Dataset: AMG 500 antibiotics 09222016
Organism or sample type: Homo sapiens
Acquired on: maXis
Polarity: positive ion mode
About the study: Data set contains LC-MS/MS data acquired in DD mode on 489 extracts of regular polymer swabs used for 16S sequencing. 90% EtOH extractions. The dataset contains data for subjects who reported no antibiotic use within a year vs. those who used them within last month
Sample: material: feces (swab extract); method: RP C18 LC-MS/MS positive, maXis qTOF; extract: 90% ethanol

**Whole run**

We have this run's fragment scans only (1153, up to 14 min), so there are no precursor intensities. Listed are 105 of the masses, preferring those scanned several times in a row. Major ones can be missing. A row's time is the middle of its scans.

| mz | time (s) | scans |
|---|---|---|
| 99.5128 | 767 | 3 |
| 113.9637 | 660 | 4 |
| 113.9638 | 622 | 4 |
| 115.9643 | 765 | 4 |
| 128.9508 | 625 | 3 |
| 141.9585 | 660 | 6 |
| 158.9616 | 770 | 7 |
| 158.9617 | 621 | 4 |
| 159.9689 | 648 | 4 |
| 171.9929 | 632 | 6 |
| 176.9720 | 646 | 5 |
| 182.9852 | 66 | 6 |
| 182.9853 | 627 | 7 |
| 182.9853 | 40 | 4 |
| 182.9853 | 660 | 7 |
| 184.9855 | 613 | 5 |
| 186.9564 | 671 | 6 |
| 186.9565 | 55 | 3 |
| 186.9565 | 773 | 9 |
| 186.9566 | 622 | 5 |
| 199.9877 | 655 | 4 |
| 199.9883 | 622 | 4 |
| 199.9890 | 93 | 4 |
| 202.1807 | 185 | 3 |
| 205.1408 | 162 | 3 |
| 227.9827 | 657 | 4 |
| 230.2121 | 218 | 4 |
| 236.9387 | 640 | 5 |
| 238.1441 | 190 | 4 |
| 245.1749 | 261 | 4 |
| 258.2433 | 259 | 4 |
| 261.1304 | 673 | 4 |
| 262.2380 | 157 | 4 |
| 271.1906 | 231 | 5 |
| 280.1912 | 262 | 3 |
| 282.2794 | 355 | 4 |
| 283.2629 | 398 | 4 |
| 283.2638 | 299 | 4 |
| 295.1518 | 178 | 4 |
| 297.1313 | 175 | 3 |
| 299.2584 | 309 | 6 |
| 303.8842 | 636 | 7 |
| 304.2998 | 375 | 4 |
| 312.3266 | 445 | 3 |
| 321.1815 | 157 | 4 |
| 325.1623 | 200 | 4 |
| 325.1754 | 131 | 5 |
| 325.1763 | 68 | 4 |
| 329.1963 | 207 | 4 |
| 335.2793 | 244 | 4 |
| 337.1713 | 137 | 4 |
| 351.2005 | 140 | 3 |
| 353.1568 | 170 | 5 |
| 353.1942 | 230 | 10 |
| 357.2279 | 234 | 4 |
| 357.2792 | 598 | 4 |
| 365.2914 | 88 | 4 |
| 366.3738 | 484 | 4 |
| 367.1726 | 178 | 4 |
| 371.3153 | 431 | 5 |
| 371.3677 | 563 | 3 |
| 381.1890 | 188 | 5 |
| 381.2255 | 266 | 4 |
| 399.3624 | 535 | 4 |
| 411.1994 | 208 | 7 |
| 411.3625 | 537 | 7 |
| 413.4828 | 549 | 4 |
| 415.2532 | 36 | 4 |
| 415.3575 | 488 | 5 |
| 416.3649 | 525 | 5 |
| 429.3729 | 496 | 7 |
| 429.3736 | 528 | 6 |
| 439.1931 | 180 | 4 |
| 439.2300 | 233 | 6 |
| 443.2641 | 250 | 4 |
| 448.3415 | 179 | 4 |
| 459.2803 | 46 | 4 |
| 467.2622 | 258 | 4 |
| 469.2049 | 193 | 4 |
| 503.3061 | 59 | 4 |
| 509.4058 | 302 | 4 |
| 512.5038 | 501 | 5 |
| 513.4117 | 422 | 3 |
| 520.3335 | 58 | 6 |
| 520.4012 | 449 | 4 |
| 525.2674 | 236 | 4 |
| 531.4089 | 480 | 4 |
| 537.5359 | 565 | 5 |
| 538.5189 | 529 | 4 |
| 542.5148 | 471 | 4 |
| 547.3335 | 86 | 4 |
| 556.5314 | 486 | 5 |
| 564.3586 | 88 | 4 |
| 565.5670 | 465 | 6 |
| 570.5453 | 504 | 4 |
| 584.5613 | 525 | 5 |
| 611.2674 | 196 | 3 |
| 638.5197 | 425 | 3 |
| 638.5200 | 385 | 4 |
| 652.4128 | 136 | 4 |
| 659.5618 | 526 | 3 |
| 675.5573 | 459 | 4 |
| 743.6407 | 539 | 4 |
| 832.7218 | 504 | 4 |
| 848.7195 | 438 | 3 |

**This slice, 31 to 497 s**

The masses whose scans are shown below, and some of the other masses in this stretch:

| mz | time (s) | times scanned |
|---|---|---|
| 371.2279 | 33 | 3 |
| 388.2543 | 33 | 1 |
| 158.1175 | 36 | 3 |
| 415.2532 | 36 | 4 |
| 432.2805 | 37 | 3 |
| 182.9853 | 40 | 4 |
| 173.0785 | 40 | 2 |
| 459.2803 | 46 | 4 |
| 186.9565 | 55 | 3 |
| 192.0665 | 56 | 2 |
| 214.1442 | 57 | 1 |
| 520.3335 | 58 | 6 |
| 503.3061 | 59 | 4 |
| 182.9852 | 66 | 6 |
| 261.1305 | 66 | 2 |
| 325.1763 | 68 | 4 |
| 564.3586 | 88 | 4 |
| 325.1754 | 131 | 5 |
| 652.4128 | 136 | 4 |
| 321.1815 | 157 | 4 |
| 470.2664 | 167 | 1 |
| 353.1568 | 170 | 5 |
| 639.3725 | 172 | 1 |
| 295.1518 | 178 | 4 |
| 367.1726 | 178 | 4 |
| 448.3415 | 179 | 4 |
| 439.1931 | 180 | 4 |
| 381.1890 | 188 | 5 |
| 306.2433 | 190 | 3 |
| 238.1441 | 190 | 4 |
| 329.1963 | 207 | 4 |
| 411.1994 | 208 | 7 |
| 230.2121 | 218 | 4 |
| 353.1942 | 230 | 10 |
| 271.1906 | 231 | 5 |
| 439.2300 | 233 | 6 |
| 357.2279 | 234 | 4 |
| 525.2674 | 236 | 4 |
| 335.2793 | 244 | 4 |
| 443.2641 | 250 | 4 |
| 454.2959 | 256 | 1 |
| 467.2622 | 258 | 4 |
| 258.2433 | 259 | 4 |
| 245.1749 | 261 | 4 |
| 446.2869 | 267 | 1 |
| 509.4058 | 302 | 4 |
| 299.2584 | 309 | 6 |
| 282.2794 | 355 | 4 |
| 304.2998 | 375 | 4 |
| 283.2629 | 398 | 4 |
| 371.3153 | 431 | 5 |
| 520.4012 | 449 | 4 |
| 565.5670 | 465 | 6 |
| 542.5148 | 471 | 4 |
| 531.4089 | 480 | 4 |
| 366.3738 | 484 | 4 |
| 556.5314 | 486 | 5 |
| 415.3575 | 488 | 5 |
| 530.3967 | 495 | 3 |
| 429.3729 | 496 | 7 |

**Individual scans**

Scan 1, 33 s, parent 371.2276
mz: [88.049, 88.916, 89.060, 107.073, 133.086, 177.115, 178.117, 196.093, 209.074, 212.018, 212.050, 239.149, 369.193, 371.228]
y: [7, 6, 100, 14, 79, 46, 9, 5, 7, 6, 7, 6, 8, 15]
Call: Ion formula probably C16H35O9+. This scan alone may not settle the call.
Assigned peaks:
371.228: C16H35O9+ (precursor)
239.149: C10H23O6+ loss of C6H12O3
133.086: C6H13O3+
89.060: C4H9O2+

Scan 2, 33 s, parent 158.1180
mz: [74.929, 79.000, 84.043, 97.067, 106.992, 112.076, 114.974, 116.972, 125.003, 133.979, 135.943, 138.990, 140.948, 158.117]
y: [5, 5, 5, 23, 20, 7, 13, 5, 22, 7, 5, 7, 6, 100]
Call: Ion formula C8H16NO2+; adduct and structure open. This scan alone may not settle the call.

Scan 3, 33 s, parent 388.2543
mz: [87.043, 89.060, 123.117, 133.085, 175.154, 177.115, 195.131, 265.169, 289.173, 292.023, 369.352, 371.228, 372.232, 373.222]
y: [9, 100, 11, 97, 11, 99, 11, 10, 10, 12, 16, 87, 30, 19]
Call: Ion formula probably C16H38NO9+. Likely class: Organooxygen compounds.
Assigned peaks:
371.228: C16H35O9+ loss of NH3
177.115: C11H15NO+•
123.117: C9H15+
89.060: C4H9O2+

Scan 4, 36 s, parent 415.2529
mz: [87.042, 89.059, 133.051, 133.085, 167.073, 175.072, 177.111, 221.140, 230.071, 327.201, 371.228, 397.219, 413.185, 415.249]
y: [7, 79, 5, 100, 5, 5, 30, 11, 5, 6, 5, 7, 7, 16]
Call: [M+H]+ of C18H38O10, probably Nonaethylene glycol, OCCOCCOCCOCCOCCOCCOCCOCCOCCO. Likely class: Organooxygen compounds. This scan alone may not settle the call.
Ranked candidates for C18H38O10 [M+H]+:
Nonaethylene glycol, OCCOCCOCCOCCOCCOCCOCCOCCOCCO 0.90
something else 0.10
Assigned peaks:
415.249: C18H39O10+ (precursor)
371.228: C16H35O9+ loss of C2H4O
327.201: C14H31O8+ loss of C4H8O2
221.140: C10H21O5+ loss of C8H18O5
133.085: C6H13O3+
133.051: C5H9O4+
89.059: C4H9O2+

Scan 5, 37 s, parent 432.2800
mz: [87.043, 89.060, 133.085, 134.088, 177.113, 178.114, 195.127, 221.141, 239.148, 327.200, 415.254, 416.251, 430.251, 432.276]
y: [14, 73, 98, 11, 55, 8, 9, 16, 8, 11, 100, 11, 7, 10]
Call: Elutes with scan 4, and together they fit one molecule, C18H38O10, as [M+H]+ there and [M+NH4]+ here. [M+NH4]+ of C18H38O10, probably Nonaethylene glycol, OCCOCCOCCOCCOCCOCCOCCOCCOCCO. Likely class: Organooxygen compounds.
Ranked candidates for C18H38O10 [M+NH4]+:
Nonaethylene glycol, OCCOCCOCCOCCOCCOCCOCCOCCOCCO 0.83
something else 0.17
Assigned peaks:
432.276: C18H42NO10+ (precursor)
416.251: C17H38NO10+ loss of CH4
415.254: C18H39O10+ loss of NH3
327.200: C14H31O8+ loss of C4H11NO2
239.148: C10H23O6+ loss of C8H19NO4
221.141: C13H19NO2+•
177.113: C8H17O4+
89.060: C4H9O2+
87.043: C4H7O2+

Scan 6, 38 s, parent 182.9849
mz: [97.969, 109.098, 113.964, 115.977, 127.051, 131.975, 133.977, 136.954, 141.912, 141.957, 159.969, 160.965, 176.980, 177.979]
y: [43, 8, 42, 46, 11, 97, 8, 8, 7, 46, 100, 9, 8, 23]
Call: Reads as inorganic or metal-containing ion.

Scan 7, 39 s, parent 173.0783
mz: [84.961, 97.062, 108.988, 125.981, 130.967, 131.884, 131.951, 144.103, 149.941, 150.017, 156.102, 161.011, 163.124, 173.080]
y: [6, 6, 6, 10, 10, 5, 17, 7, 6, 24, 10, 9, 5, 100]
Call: Ion formula probably C6H14NaO4+. This ion alone may not settle the call.

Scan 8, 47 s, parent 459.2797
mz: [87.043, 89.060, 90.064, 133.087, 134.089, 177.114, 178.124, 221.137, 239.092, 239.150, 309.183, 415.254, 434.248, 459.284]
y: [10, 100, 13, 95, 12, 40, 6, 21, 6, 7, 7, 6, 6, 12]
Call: [M+H]+ of C20H42O11, probably decaethylene glycol, OCCOCCOCCOCCOCCOCCOCCOCCOCCOCCO. This scan alone may not settle the call.
Ranked candidates for C20H42O11 [M+H]+:
decaethylene glycol, OCCOCCOCCOCCOCCOCCOCCOCCOCCOCCO 0.77
something else 0.23
Assigned peaks:
459.284: C20H43O11+ (precursor)
415.254: C18H39O10+ loss of C2H4O
239.150: C10H23O6+
239.092: C12H15O5+
221.137: C10H21O5+
133.087: C6H13O3+
89.060: C4H9O2+
87.043: C4H7O2+

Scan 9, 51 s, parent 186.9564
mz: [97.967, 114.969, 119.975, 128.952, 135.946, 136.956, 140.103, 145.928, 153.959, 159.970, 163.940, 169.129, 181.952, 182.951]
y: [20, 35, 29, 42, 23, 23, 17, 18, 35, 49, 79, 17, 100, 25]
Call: Reads as inorganic or metal-containing ion. This scan alone may not settle the call.

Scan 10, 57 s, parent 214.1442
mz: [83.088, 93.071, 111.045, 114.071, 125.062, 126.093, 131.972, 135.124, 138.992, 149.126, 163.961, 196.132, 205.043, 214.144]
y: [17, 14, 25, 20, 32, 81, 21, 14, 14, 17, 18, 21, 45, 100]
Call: Ion C11H20NO3+, likely [M+H]+ of C11H19NO3; structure open. Some main peaks are unassigned, so the spectrum may be mixed.

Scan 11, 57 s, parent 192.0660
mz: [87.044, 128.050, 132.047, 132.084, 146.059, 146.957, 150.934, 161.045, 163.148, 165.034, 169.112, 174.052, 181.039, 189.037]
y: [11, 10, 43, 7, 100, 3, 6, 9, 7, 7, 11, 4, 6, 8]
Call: Ion formula C10H10NO3+; adduct and structure open. This scan alone may not settle the call.

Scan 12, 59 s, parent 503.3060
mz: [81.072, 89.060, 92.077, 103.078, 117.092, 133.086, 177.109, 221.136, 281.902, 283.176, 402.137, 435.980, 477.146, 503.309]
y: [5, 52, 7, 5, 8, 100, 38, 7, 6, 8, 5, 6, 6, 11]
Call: [M+H]+ of C22H46O12, probably undecaethylene glycol, OCCOCCOCCOCCOCCOCCOCCOCCOCCOCCOCCO. Likely class: Organooxygen compounds.
Ranked candidates for C22H46O12 [M+H]+:
undecaethylene glycol, OCCOCCOCCOCCOCCOCCOCCOCCOCCOCCOCCO 0.83
something else 0.17
Assigned peaks:
503.309: C22H47O12+ (precursor)
283.176: C12H27O7+
133.086: C6H13O3+
117.092: C6H13O2+
89.060: C4H9O2+

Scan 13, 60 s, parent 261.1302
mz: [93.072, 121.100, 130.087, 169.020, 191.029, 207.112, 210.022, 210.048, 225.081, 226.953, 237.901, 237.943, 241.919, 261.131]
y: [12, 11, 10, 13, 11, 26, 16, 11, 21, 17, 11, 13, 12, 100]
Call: Ion formula probably C10H22NaO6+. This ion alone may not settle the call. Some main peaks are unassigned, so the spectrum may be mixed.

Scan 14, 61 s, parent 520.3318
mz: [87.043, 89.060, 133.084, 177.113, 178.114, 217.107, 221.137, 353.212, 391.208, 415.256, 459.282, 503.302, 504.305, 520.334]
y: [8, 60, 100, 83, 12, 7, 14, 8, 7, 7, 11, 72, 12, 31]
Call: Appears at about the same time as scan 12, and the two masses fit one molecule, C22H46O12, as [M+H]+ there and [M+NH4]+ here. The ion is then C22H50NO12+.

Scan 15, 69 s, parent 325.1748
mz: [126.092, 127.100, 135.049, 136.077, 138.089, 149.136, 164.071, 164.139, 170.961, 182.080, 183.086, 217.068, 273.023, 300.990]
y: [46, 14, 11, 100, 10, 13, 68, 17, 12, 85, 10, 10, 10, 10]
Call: Ion formula probably C16H25N2O5+. This scan alone may not settle the call.
Assigned peaks:
164.071: C9H10NO2+ loss of C7H15NO3
136.077: C8H10NO+ loss of C8H15NO4
126.092: C7H12NO+ loss of C9H13NO4

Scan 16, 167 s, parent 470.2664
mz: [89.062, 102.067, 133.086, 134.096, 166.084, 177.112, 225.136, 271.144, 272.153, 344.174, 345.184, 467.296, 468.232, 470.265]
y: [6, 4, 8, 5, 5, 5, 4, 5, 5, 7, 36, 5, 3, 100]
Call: Fragments with one fitting formula: 134.096 C9H12N+. Formula: undetermined. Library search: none.

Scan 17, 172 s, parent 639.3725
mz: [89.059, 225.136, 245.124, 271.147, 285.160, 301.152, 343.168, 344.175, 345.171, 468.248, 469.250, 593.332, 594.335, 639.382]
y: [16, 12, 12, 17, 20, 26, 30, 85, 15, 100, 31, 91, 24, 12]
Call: Ion C35H51N4O7+, likely [M+H]+ of C35H50N4O7; structure open. This scan alone may not settle the call.
Assigned peaks:
639.382: C35H51N4O7+ (precursor)
593.332: C33H45N4O6+ loss of C2H6O
468.248: C26H34N3O5+ loss of C9H17NO2
344.175: C22H22N3O+
301.152: C12H21N4O5+
285.160: C17H21N2O2+
271.147: C21H19+
245.124: C9H17N4O4+

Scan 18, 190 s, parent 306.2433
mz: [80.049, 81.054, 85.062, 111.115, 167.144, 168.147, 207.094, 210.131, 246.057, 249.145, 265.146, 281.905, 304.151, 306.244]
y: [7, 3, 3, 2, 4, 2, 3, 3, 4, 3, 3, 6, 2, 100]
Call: Ion formula probably C19H32NO2+.

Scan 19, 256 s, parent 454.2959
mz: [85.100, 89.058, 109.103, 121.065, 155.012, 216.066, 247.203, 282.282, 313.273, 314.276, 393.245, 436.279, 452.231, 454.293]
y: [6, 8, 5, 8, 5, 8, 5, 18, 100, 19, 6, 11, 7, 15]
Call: Ion formula C21H45NO7P+; adduct and structure open. Likely class: Glycerophospholipids. This scan alone may not settle the call.
Assigned peaks:
454.293: C21H45NO7P+ (precursor)
313.273: C19H37O3+ loss of C2H8NO4P
121.065: C8H9O+
85.100: C6H13+

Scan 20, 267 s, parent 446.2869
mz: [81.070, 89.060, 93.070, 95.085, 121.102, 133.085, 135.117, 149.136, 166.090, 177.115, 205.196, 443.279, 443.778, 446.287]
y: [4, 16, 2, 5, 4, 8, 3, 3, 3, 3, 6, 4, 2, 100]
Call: Fragments with one fitting formula: 135.117 C10H15+, 121.102 C9H13+, 95.085 C7H11+, 93.070 C7H9+, 89.060 C4H9O2+, 81.070 C6H9+. Often a marker: 89.060 (polyethylene glycol unit); isomers are possible. Formula: undetermined. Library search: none.

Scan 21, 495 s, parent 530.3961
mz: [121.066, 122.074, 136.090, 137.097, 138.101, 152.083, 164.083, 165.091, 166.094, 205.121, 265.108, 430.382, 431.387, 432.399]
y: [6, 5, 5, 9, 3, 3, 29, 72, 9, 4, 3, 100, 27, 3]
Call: Fragments with one fitting formula: 137.097 C9H13O+, 121.066 C8H9O+. Tentative formulas, best first: C31H52N3O4+, score 0.17. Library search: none.

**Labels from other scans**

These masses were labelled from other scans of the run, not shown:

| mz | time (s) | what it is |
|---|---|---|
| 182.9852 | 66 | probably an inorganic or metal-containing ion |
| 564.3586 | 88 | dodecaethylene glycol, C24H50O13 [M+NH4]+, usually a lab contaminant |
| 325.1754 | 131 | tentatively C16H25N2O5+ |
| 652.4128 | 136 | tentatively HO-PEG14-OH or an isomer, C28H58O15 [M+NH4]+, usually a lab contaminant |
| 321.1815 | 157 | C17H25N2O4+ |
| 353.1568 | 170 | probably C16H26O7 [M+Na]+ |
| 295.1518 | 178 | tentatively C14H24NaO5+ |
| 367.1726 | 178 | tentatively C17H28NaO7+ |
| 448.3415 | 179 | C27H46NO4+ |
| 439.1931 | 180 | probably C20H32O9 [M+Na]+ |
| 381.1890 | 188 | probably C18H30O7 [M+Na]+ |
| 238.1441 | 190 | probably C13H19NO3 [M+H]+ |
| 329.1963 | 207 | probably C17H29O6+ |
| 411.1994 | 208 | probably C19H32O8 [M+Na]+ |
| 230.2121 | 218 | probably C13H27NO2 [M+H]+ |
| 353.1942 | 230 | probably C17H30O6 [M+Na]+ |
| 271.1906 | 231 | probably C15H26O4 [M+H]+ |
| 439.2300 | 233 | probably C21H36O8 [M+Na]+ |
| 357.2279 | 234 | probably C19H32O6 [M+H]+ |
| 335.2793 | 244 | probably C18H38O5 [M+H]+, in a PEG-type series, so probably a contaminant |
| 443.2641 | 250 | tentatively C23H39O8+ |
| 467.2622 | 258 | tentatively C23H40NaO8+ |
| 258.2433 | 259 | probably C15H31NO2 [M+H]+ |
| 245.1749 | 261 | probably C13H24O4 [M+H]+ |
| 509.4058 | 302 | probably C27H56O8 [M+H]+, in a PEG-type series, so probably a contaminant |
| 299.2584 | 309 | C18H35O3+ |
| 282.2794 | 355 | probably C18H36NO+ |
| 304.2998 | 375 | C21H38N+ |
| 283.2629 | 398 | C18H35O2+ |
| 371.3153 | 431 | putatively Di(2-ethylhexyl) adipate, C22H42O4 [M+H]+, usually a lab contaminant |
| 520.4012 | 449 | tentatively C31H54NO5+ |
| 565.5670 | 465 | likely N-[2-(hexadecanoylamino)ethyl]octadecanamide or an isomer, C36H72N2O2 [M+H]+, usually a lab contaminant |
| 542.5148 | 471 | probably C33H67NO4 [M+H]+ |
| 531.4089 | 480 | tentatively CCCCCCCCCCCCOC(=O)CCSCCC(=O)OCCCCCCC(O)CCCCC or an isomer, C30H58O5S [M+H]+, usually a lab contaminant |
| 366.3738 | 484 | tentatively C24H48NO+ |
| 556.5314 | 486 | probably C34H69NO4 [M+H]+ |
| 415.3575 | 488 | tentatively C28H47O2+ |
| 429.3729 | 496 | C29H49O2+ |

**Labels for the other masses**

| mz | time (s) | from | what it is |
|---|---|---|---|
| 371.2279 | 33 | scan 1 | tentatively C16H35O9+, in a PEG-type series, so probably a contaminant |
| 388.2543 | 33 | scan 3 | tentatively C16H38NO9+ |
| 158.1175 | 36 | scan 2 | probably C8H16NO2+ |
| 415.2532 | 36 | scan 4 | likely Nonaethylene glycol, C18H38O10 [M+H]+, usually a lab contaminant |
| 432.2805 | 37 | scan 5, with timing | probably [M+NH4]+ of the molecule that gives 415.2532 (likely Nonaethylene glycol), usually a lab contaminant |
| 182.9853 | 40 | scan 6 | probably an inorganic or metal-containing ion |
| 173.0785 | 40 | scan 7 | tentatively C6H14NaO4+ |
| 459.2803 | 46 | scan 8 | likely decaethylene glycol, C20H42O11 [M+H]+, usually a lab contaminant |
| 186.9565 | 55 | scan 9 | probably an inorganic or metal-containing ion |
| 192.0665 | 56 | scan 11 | probably C10H10NO3+ |
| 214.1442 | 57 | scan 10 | probably C11H19NO3 [M+H]+ (the spectrum may be mixed) |
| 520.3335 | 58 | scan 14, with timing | probably [M+NH4]+ of the molecule that gives 503.3061 (likely undecaethylene glycol), usually a lab contaminant |
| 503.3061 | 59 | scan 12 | likely undecaethylene glycol, C22H46O12 [M+H]+, usually a lab contaminant |
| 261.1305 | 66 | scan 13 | tentatively C10H22NaO6+ (the spectrum may be mixed) |
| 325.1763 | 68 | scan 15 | tentatively C16H25N2O5+ |
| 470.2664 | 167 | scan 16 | not assigned |
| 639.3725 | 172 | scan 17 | probably C35H50N4O7 [M+H]+ |
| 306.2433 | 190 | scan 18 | tentatively C19H32NO2+ |
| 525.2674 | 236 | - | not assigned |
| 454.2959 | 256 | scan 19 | probably C21H45NO7P+ |
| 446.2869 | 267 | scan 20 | not assigned |
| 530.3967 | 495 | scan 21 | not assigned |

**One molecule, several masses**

- At 36 s, 2 masses probably come from one molecule, likely Nonaethylene glycol (C18H38O10), usually a lab contaminant: 415.2532 [M+H]+ and 432.2805 [M+NH4]+.
- At 59 s, 2 masses probably come from one molecule, likely undecaethylene glycol (C22H46O12), usually a lab contaminant: 503.3061 [M+H]+ and 520.3335 [M+NH4]+.